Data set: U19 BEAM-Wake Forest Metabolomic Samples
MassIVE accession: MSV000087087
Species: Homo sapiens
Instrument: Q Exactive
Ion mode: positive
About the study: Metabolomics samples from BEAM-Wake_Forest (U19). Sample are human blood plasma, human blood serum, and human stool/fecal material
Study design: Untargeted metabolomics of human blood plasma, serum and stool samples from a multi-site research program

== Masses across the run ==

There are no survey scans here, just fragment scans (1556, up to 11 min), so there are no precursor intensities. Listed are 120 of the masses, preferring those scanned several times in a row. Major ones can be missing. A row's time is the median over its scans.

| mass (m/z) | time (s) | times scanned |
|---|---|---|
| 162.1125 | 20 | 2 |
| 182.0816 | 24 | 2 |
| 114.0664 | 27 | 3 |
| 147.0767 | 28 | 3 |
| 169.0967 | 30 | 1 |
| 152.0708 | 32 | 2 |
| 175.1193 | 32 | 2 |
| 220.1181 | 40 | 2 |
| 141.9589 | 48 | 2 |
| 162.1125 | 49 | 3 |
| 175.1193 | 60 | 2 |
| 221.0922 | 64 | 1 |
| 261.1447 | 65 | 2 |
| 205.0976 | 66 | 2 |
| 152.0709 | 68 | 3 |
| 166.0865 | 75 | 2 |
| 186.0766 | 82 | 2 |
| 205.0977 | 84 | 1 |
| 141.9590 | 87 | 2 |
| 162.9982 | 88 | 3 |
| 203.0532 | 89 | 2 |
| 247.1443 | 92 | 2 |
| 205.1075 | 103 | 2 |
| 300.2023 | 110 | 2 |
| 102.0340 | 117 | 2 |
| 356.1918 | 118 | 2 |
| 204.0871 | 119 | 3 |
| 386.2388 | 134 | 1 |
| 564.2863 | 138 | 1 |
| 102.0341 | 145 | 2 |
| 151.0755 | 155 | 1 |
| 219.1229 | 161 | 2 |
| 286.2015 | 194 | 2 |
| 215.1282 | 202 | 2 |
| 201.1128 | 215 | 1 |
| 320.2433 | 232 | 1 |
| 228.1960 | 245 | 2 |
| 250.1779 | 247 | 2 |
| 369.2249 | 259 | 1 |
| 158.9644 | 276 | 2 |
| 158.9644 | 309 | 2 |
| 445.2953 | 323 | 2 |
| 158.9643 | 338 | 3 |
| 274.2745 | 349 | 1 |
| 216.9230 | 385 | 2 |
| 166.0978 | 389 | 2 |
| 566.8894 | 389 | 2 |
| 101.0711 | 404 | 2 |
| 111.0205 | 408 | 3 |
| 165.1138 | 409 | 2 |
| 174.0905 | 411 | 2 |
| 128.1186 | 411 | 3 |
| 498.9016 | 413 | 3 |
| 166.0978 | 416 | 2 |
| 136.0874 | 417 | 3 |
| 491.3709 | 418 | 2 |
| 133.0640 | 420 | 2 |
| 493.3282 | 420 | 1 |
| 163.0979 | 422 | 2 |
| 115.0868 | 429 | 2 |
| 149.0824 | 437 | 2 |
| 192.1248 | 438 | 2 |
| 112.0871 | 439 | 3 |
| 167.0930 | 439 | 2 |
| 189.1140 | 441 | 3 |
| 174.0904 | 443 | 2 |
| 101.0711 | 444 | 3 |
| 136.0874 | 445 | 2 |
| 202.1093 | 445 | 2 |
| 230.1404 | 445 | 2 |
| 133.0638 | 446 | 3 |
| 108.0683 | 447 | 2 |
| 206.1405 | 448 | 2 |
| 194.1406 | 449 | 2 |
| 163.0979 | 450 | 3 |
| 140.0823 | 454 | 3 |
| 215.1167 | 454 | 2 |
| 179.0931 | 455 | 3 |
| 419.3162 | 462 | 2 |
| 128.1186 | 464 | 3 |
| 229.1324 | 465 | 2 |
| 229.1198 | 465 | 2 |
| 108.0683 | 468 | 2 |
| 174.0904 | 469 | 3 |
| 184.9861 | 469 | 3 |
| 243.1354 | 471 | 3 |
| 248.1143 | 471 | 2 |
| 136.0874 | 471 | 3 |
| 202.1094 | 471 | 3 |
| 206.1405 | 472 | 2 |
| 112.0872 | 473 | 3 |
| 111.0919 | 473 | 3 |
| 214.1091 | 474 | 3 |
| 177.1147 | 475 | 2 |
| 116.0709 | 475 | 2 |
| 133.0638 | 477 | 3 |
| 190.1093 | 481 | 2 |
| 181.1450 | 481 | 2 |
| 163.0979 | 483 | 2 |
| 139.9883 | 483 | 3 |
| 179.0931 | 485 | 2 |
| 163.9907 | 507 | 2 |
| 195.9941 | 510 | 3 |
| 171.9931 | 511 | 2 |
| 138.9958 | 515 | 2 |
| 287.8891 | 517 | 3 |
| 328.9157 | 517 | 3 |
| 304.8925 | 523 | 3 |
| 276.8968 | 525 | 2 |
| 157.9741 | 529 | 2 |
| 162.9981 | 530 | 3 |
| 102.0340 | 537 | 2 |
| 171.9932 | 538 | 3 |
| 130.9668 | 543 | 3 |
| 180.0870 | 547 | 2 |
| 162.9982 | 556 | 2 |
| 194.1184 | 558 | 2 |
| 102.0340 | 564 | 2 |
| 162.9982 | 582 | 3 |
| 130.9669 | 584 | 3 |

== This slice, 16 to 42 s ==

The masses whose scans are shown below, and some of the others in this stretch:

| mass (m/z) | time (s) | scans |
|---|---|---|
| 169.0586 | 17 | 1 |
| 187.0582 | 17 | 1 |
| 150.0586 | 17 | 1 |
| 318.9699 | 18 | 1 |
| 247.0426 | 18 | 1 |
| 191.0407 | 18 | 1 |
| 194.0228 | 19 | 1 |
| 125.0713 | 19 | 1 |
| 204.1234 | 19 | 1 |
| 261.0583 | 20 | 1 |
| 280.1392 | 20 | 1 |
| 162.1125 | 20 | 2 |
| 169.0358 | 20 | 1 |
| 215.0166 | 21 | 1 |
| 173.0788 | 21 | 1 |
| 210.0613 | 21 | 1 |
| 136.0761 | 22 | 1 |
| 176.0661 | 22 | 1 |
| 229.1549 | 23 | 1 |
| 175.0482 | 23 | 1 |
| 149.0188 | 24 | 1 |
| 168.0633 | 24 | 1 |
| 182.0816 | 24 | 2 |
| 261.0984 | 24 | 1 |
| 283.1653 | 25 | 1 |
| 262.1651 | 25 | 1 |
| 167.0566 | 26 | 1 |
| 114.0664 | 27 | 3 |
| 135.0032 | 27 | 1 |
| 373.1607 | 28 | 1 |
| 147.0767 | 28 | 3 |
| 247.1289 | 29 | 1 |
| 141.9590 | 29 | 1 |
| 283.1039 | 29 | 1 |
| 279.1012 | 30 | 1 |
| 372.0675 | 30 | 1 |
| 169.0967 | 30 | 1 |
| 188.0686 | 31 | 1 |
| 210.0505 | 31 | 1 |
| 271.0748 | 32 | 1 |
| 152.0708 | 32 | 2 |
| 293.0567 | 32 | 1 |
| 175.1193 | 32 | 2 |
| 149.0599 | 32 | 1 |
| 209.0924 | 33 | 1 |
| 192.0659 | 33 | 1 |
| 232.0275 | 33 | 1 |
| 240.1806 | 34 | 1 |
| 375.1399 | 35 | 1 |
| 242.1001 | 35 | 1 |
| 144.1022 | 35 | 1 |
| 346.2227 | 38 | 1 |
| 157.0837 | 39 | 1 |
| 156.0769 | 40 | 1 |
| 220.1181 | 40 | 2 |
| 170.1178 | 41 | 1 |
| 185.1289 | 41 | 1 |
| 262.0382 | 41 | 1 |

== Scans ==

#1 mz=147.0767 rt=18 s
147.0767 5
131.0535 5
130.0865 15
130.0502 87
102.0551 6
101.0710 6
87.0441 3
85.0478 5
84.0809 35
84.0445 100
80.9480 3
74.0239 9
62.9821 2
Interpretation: [M+H]+ of Glutamine (C5H10N2O3); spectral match. N=C(O)CCC(N)C(=O)O.
Fragment ions: 84.0445 C4H6NO+ (loss of CH5NO2); 101.0710 C4H9N2O+ (loss of CH2O2); 102.0551 C4H8NO2+ (loss of CH3NO); 130.0502 C5H8NO3+ (loss of NH3); 147.0767 C5H11N2O3+ (precursor)

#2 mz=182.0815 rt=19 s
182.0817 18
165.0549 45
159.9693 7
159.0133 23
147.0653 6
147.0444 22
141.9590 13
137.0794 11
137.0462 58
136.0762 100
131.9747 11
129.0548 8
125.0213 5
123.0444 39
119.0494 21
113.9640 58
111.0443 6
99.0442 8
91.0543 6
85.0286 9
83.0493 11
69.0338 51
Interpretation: Likely Tyrosine, NC(Cc1ccc(O)cc1)C(=O)O (C9H11NO3, [M+H]+). (p = 0.90). Class: Carboxylic acids and derivatives.
Fragment ions: 69.0338 C4H5O+; 83.0493 C5H7O+ (loss of C4H5NO2); 85.0286 C4H5O2+ (loss of C5H7NO); 91.0543 C7H7+ benzyl/tropylium; 99.0442 C5H7O2+ (loss of C4H5NO); 111.0443 C6H7O2+ (loss of C3H5NO); 119.0494 C8H7O+ (loss of CH5NO2); 123.0444 C7H7O2+ (loss of C2H5NO); 129.0548 C6H9O3+ (loss of C3H3N); 136.0762 C8H10NO+ tyrosine immonium; 147.0444 C9H7O2+ (loss of H2O + NH3); 165.0549 C9H9O3+ (loss of NH3); 182.0817 C9H12NO3+ (precursor)
Candidates for C9H11NO3 [M+H]+, with the chance of each: Tyrosine, NC(Cc1ccc(O)cc1)C(=O)O, p=90%; other, p=10%

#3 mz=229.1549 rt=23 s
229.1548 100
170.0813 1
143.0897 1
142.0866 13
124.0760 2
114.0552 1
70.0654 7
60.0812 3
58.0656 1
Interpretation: Likely Tmap, CC(C(=O)N1CCCC1C(=O)[O-])[N+](C)(C)C (C11H21N2O3, [M]+). (p = 0.71). Class: Carboxylic acids and derivatives.
Fragment ions: 58.0656 C3H8N+; 60.0812 C3H10N+ protonated trimethylamine; 70.0654 C4H8N+ pyrrolinium (proline/pyrrolidine immonium); 114.0552 C5H8NO2+; 124.0760 C7H10NO+; 142.0866 C7H12NO2+ (loss of C4H9NO); 170.0813 C8H12NO3+ (loss of C3H9N); 229.1548 C11H21N2O3+ (precursor)
Candidates for C11H20N2O3 [M]+, with the chance of each: Tmap, CC(C(=O)N1CCCC1C(=O)[O-])[N+](C)(C)C, p=71%; other, p=29%

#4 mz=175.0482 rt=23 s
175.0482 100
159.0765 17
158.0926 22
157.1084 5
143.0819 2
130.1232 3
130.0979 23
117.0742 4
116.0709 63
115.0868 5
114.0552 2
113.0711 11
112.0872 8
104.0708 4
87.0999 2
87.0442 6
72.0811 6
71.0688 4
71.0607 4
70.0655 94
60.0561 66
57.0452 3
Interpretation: Tentative composition C7H8N2NaO2+. This ion alone may not settle the call.

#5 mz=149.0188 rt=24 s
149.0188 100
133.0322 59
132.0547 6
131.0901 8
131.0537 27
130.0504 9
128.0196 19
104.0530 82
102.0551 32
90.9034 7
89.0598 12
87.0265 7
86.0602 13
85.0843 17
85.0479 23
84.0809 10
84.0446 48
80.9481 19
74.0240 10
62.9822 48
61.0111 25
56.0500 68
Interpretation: Fragments with one fitting formula: 74.0240 C2H4NO2+.

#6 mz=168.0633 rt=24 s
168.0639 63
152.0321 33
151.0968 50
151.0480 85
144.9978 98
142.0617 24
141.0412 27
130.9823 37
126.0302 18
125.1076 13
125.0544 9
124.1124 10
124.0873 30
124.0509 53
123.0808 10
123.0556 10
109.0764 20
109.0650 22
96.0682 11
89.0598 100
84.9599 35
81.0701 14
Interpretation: The ion is C6H11NNaO3+. This ion alone may not settle the call.

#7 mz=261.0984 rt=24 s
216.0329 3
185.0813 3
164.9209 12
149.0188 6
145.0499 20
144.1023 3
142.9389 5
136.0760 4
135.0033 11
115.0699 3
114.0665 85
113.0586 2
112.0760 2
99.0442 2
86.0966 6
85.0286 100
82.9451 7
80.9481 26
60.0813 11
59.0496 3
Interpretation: Tentative composition C12H13N4O3+. The call may need more than this one scan. (p = 0.81).
Fragment ions: 85.0286 C4H5O2+; 114.0665 C4H8N3O+; 136.0760 C8H10NO+

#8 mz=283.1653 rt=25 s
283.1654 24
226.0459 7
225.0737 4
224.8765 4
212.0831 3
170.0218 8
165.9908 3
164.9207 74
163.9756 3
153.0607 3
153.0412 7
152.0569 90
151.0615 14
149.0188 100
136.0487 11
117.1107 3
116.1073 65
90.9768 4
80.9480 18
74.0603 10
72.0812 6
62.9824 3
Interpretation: Tentative composition C14H23N2O4+. This ion alone may not settle the call.

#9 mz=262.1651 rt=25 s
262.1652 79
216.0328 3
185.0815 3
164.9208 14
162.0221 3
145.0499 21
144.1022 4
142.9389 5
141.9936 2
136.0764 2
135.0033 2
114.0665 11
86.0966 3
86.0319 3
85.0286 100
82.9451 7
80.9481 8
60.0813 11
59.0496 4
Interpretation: acylcarnitine; CAR 5:0;O; C12H23NO5; [M+H]+.
Fragment ions: 60.0813 C3H10N+; 85.0286 C4H5O2+; 145.0499 C6H9O4+; 262.1652 C12H24NO5+ (precursor)

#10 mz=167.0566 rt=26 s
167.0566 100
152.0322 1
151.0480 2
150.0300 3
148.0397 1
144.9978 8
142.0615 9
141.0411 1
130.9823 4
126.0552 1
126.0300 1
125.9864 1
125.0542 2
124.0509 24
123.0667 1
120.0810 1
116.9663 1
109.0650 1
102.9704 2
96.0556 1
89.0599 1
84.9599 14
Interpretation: Ion C6H7N4O2+, likely [M+H]+ of C6H6N4O2; structure open.

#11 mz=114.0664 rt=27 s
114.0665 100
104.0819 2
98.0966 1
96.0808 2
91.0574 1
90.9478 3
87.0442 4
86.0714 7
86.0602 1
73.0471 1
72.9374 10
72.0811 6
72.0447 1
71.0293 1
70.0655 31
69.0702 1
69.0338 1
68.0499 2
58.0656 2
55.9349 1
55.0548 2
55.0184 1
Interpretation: The ion is C4H8N3O+.

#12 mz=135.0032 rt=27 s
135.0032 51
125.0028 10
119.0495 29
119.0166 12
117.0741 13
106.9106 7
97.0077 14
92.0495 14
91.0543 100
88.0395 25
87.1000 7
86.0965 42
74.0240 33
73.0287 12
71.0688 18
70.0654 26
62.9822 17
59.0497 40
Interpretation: Unassigned.

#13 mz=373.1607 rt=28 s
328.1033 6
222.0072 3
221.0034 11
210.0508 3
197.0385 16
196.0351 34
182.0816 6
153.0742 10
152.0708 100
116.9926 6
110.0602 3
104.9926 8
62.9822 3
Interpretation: Ion C16H25N2O8+, likely [M+NH4]+ of C16H21NO8; structure open. (p = 0.89).
Fragment ions: 116.9926 C2HN2O4+; 152.0708 C8H10NO2+; 182.0816 C9H12NO3+; 328.1033 C14H18NO8+ (loss of C2H7N)
Candidates for C16H21NO8 [M+NH4]+, with the chance of each: CCOC(=O)C1OC(Oc2ccc(NC(C)=O)cc2)C(O)C(O)C1O (in silico), p=15%; CC(=O)Nc1ccc(OC2OC(COC(C)=O)C(O)C(O)C2O)cc1, p=7%; other, p=78%

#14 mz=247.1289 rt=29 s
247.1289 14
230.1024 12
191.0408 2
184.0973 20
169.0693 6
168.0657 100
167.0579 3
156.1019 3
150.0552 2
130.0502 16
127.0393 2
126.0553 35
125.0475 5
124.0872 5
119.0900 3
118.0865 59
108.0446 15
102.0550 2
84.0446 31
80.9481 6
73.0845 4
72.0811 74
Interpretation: Ion C10H19N2O5+, likely [M+H]+ of C10H18N2O5; structure open. (p = 0.99). Class: Carboxylic acids and derivatives.
Fragment ions: 72.0811 C4H10N+; 84.0446 C4H6NO+; 108.0446 C6H6NO+; 118.0865 C5H12NO2+; 126.0553 C6H8NO2+; 130.0502 C5H8NO3+; 168.0657 C8H10NO3+; 184.0973 C9H14NO3+ (loss of CH5NO2); 230.1024 C10H16NO5+ (loss of NH3); 247.1289 C10H19N2O5+ (precursor)
Candidates for C10H18N2O5 [M+H]+, with the chance of each: gamma-glutamylvaline, CC(C)C(NC(=O)CCC(N)C(=O)O)C(=O)O, p=38%; 2-amino-5-[[(1S)-1-carboxybutyl]amino]-5-oxopentanoic acid, CCCC(NC(=O)CCC(N)C(=O)O)C(=O)O, p=16%; other, p=46%

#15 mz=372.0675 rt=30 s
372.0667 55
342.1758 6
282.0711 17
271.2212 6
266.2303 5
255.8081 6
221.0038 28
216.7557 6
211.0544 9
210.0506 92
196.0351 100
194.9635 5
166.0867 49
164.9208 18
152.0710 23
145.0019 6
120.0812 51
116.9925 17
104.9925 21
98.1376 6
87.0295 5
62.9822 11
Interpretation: Candidate ion formulas, none certain: C15H19NO6PS+, score 0.27. Precursor loses C6H8O6 to 196.0351. Fragments with one fitting formula: 166.0867 C9H12NO2+, 152.0710 C8H10NO2+, 120.0812 C8H10N+. Commonly read as 120.0812 (phenylalanine immonium), though other structures fit.

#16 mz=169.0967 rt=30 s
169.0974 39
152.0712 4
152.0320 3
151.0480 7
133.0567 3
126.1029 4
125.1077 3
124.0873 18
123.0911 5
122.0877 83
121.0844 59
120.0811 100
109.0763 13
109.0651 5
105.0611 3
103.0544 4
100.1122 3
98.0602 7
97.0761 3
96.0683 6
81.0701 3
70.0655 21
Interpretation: The ion is C8H13N2O2+.

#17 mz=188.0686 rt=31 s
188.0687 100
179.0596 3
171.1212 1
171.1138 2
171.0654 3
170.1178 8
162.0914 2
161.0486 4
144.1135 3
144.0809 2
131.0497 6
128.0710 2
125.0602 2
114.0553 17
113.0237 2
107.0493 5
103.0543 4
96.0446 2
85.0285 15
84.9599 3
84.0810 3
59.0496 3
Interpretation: Likely Phenylalanine, NC(Cc1ccccc1)C(=O)O (C9H11NO2, [M+Na]+). This ion alone may not settle the call. (p = 0.77).
Fragment ions: 59.0496 C3H7O+; 84.0810 C5H10N+; 85.0285 C4H5O2+; 96.0446 C5H6NO+ (loss of C4H5NaO); 103.0543 C8H7+ (loss of CH4NNaO2); 107.0493 C7H7O+ (loss of C2H4NNaO); 113.0237 C6H4NNa+•; 114.0553 C5H8NO2+ (loss of C4H3Na); 125.0602 C7H9O2+ (loss of C2H2NNa); 128.0710 C6H10NO2+ (loss of C3HNa); 131.0497 C9H7O+; 171.0654 C9H10NNaO+•; 188.0687 C9H11NNaO2+ (precursor)

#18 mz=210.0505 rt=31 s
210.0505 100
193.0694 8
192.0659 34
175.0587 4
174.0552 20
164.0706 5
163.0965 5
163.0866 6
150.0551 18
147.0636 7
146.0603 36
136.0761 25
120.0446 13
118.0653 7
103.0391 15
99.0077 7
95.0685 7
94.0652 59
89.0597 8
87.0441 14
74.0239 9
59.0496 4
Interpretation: Appears at about the same time as scan 17, and the two masses fit one molecule, C9H11NO2, as [M+Na]+ there and [M+2Na-H]+ here. Going by this scan only: Fragments with one fitting formula: 103.0391 C4H7O3+, 99.0077 C4H3O3+, 89.0597 C4H9O2+, 87.0441 C4H7O2+, 74.0239 C2H4NO2+, 59.0496 C3H7O+.

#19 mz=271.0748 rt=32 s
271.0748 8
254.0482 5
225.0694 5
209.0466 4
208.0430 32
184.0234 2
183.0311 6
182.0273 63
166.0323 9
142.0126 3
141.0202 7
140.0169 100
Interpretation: Likely 3-(Cystein-S-yl)paracetamol, CC(=O)Nc1ccc(O)c(SCC(N)C(=O)O)c1 (C11H14N2O4S, [M+H]+). (p = 0.76).
Fragment ions: 140.0169 C6H6NOS+; 166.0323 C8H8NOS+; 182.0273 C8H8NO2S+ (*Sc1cc(NC(C)=O)ccc1O); 208.0430 C10H10NO2S+ (loss of CH5NO2); 225.0694 C10H13N2O2S+ (loss of CH2O2); 254.0482 C11H12NO4S+ (loss of NH3); 271.0748 C11H15N2O4S+ (precursor)
Candidates for C11H14N2O4S [M+H]+, with the chance of each: 3-(Cystein-S-yl)paracetamol, CC(=O)Nc1ccc(O)c(SCC(N)C(=O)O)c1, p=76%; other, p=24%

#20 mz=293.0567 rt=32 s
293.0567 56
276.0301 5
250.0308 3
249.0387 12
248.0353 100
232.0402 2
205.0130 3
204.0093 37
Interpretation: Elutes with scan 19, and the two masses fit one molecule, C11H14N2O4S, as [M+H]+ there and [M+Na]+ here. Likely 3-(Cystein-S-yl)paracetamol, CC(=O)Nc1ccc(O)c(SCC(N)C(=O)O)c1 (C11H14N2O4S, [M+Na]+). (p = 0.74).
Fragment ions: 204.0093 C8H7NNaO2S+ (loss of C3H7NO2); 248.0353 C10H11NNaO3S+ (loss of CH3NO); 276.0301 C11H11NNaO4S+ (loss of NH3); 293.0567 C11H14N2NaO4S+ (precursor)
Candidates for C11H14N2O4S [M+Na]+, with the chance of each: 3-(Cystein-S-yl)paracetamol, CC(=O)Nc1ccc(O)c(SCC(N)C(=O)O)c1, p=74%; other, p=26%

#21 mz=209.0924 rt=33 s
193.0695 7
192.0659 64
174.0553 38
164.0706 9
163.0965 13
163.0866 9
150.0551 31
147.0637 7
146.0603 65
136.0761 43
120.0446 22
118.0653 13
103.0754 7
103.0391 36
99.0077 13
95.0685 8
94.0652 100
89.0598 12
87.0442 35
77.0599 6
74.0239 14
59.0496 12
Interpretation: Formula C10H12N2O3, ion [M+H]+. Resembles Kynurenine (Nc1ccccc1C(=O)CC(N)C(=O)O) but not peak for peak; possibly an isomer.
Fragment ions: 74.0239 C2H4NO2+; 94.0652 C6H8N+; 99.0077 C4H3O3+; 118.0653 C8H8N+ (loss of C2H5NO3); 120.0446 C7H6NO+ (loss of C3H7NO2); 136.0761 C8H10NO+ (loss of C2H3NO2); 146.0603 C9H8NO+ (loss of CH5NO2); 150.0551 C8H8NO2+ (loss of C2H5NO); 163.0866 C9H11N2O+ (loss of CH2O2); 164.0706 C9H10NO2+ (loss of CH3NO); 174.0553 C10H8NO2+ (loss of H2O + NH3); 192.0659 C10H10NO3+ (loss of NH3)

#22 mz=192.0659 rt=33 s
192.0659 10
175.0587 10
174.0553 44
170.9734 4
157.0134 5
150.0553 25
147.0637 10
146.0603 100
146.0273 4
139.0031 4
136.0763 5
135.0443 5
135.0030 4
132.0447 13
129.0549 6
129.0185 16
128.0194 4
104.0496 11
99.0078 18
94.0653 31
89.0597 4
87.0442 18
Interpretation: Appears at about the same time as scan 21, and the two masses fit one molecule, C10H12N2O3, as [M+H]+ there and [M+H-NH3]+ here. So this ion is probably C10H10NO3+.
Fragment ions: 87.0442 C4H7O2+; 94.0653 C6H8N+ (loss of C4H2O3); 99.0078 C4H3O3+ (loss of C6H7N); 104.0496 C7H6N+ (loss of C3H4O3); 132.0447 C8H6NO+ (loss of C2H4O2); 135.0443 C8H7O2+ (loss of C2H3NO); 136.0763 C8H10NO+ (loss of C2O2); 146.0603 C9H8NO+ (loss of CH2O2); 150.0553 C8H8NO2+ (loss of C2H2O); 174.0553 C10H8NO2+ (loss of H2O); 192.0659 C10H10NO3+ (precursor)

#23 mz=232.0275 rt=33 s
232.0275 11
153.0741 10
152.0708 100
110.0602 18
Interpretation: [M+H]+ of C8H9NO5S: Paracetamol sulfate, CC(=O)Nc1ccc(OS(=O)(=O)O)cc1. (p = 0.91). Class: Organic sulfuric acids and derivatives.
Fragment ions: 110.0602 C6H8NO+; 152.0708 C8H10NO2+ (*Oc1ccc(NC(C)=O)cc1); 232.0275 C8H10NO5S+ (precursor)
Candidates for C8H9NO5S [M+H]+, with the chance of each: Paracetamol sulfate, CC(=O)Nc1ccc(OS(=O)(=O)O)cc1, p=91%; other, p=9%

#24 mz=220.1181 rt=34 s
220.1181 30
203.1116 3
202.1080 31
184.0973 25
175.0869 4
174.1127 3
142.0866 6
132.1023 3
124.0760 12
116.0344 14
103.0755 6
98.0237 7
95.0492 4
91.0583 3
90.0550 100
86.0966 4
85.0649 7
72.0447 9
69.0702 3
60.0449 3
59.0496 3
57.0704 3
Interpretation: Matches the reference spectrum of pantothenic acid. Formula C9H17NO5, ion [M+H]+, structure OC(=O)CCNC(=O)C(O)C(C)(C)CO.
Fragment ions: 57.0704 C4H9+; 59.0496 C3H7O+; 69.0702 C5H9+; 72.0447 C3H6NO+; 85.0649 C5H9O+; 86.0966 C5H12N+; 90.0550 C3H8NO2+; 95.0492 C6H7O+; 98.0237 C4H4NO2+; 103.0755 C5H11O2+ (*C(O)C(C)(C)CO); 116.0344 C4H6NO3+ (*C(=O)NCCC(=O)O); 124.0760 C7H10NO+; 142.0866 C7H12NO2+ (loss of C2H6O3); 174.1127 C8H16NO3+ (loss of CH2O2); 184.0973 C9H14NO3+ (loss of 2 H2O); 202.1080 C9H16NO4+ (loss of H2O); 220.1181 C9H18NO5+ (precursor)

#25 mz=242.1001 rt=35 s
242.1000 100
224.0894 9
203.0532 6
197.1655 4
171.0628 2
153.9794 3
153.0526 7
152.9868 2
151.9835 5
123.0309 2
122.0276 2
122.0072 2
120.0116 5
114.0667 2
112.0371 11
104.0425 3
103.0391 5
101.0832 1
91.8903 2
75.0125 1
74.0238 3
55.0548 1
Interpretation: Appears at about the same time as scan 24, and together they fit one molecule, C9H17NO5, as [M+H]+ there and [M+Na]+ here. Tentatively pantothenic acid, CC(C)(CO)C(O)C(=O)NCCC(=O)O (C9H17NO5, [M+Na]+). (p = 0.67).
Fragment ions: 55.0548 C4H7+; 74.0238 C2H4NO2+; 103.0391 C4H7O3+; 112.0371 C3H7NNaO2+; 123.0309 C6H5NO2+•; 153.0526 C6H10NaO3+ (loss of C3H7NO2); 171.0628 C6H12NaO4+ (loss of C3H5NO); 224.0894 C9H15NNaO4+ (loss of H2O); 242.1000 C9H17NNaO5+ (precursor)
Candidates for C9H17NO5 [M+Na]+, with the chance of each: pantothenic acid, CC(C)(CO)C(O)C(=O)NCCC(=O)O, p=67%; other, p=33%

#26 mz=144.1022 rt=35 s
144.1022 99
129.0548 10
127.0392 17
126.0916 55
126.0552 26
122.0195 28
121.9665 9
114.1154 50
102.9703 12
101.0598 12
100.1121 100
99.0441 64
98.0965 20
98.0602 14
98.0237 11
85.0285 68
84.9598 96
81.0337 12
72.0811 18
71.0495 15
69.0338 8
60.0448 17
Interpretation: Tentative composition C7H14NO2+. (p = 0.74).
Fragment ions: 60.0448 C2H6NO+ (loss of C5H8O); 69.0338 C4H5O+ (loss of C3H9NO); 71.0495 C4H7O+ (loss of C3H7NO); 72.0811 C4H10N+ (loss of C3H4O2); 81.0337 C5H5O+; 85.0285 C4H5O2+ (loss of C3H9N); 98.0602 C5H8NO+ (loss of C2H6O); 98.0965 C6H12N+ (loss of CH2O2); 99.0441 C5H7O2+ (loss of C2H7N); 100.1121 C6H14N+ (loss of CO2); 101.0598 C5H9O2+ (loss of C2H5N); 126.0916 C7H12NO+ (loss of H2O); 144.1022 C7H14NO2+ (precursor)

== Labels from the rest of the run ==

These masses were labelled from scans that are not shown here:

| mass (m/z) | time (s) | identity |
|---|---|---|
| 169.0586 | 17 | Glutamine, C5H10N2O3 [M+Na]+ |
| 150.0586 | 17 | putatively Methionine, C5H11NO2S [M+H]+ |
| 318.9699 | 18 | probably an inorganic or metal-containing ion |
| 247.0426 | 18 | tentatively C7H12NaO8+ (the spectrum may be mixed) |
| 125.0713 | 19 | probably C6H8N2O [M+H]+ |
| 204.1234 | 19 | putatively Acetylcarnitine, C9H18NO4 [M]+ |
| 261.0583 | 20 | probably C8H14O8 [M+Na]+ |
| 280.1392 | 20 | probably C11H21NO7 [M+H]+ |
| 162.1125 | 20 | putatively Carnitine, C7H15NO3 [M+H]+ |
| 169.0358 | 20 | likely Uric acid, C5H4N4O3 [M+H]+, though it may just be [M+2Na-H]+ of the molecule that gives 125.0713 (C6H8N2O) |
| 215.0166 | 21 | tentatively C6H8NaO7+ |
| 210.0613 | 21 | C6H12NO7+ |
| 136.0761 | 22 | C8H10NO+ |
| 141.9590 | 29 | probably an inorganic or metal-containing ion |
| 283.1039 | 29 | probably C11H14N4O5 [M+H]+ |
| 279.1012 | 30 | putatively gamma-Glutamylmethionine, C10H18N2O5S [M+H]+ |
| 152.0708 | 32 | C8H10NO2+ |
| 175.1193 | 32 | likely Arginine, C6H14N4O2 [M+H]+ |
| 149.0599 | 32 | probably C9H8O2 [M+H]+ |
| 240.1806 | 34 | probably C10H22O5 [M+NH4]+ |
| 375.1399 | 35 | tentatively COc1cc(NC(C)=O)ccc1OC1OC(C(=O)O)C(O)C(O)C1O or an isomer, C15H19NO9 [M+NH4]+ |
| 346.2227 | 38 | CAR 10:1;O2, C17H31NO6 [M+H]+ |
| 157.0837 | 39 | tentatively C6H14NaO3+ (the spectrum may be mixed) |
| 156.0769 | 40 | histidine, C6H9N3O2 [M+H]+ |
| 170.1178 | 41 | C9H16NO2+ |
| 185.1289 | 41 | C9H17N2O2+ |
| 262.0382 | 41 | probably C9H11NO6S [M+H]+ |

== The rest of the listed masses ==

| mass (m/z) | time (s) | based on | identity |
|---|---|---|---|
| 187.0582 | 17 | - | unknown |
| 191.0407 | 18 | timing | probably [M+2Na-H]+ of the molecule that gives 169.0586 (Glutamine) |
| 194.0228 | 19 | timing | probably [M+2Na-H]+ of the molecule that gives 150.0586 (putatively Methionine) |
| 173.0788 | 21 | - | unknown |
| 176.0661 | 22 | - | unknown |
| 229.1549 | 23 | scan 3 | likely Tmap, C11H21N2O3 [M]+ |
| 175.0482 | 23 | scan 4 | tentatively C7H8N2NaO2+ |
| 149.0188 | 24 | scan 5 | unknown |
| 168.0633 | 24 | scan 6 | probably C6H11NNaO3+ |
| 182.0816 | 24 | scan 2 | likely Tyrosine, C9H11NO3 [M+H]+ |
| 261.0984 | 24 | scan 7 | tentatively C12H13N4O3+ |
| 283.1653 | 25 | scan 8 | tentatively C14H23N2O4+ |
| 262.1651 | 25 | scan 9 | CAR 5:0;O, C12H23NO5 [M+H]+ |
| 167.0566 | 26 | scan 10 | probably C6H6N4O2 [M+H]+ |
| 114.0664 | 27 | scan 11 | probably C4H8N3O+ |
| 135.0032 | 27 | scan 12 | unknown |
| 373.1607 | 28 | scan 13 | probably C16H21NO8 [M+NH4]+ |
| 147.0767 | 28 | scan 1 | putatively Glutamine, C5H10N2O3 [M+H]+ |
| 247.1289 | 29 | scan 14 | probably C10H18N2O5 [M+H]+ |
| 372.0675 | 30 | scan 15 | unknown |
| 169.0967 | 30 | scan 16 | probably C8H13N2O2+ |
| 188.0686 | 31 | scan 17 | likely Phenylalanine, C9H11NO2 [M+Na]+ |
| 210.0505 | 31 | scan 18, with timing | probably [M+2Na-H]+ of the molecule that gives 188.0686 (likely Phenylalanine) |
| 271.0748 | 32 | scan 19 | likely 3-(Cystein-S-yl)paracetamol, C11H14N2O4S [M+H]+ |
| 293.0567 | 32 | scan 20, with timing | probably [M+Na]+ of the molecule that gives 271.0748 (likely 3-(Cystein-S-yl)paracetamol) |
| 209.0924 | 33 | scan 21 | tentatively Kynurenine or an isomer, C10H12N2O3 [M+H]+ |
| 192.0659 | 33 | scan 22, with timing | probably [M+H-NH3]+ of the molecule that gives 209.0924 (tentatively Kynurenine or an isomer) |
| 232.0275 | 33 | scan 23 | Paracetamol sulfate, C8H9NO5S [M+H]+ |
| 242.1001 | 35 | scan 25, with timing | probably [M+Na]+ of the molecule that gives 220.1181 (putatively pantothenic acid) |
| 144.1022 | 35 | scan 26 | tentatively C7H14NO2+ |
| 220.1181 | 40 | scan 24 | putatively pantothenic acid, C9H17NO5 [M+H]+ |

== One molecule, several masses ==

- At 17 s, 2 masses probably come from one molecule, Glutamine (C5H10N2O3): 169.0586 [M+Na]+ and 191.0407 [M+2Na-H]+.
- At 17 s, 2 masses probably come from one molecule, putatively Methionine (C5H11NO2S): 150.0586 [M+H]+ and 194.0228 [M+2Na-H]+.
- At 31 s, 2 masses probably come from one molecule, likely Phenylalanine (C9H11NO2): 188.0686 [M+Na]+ and 210.0505 [M+2Na-H]+.
- At 32 s, 2 masses probably come from one molecule, likely 3-(Cystein-S-yl)paracetamol (C11H14N2O4S): 271.0748 [M+H]+ and 293.0567 [M+Na]+.
- At 33 s, 2 masses probably come from one molecule, tentatively Kynurenine or an isomer (C10H12N2O3): 209.0924 [M+H]+ and 192.0659 [M+H-NH3]+.
- At 40 s, 2 masses probably come from one molecule, putatively pantothenic acid (C9H17NO5): 220.1181 [M+H]+ and 242.1001 [M+Na]+.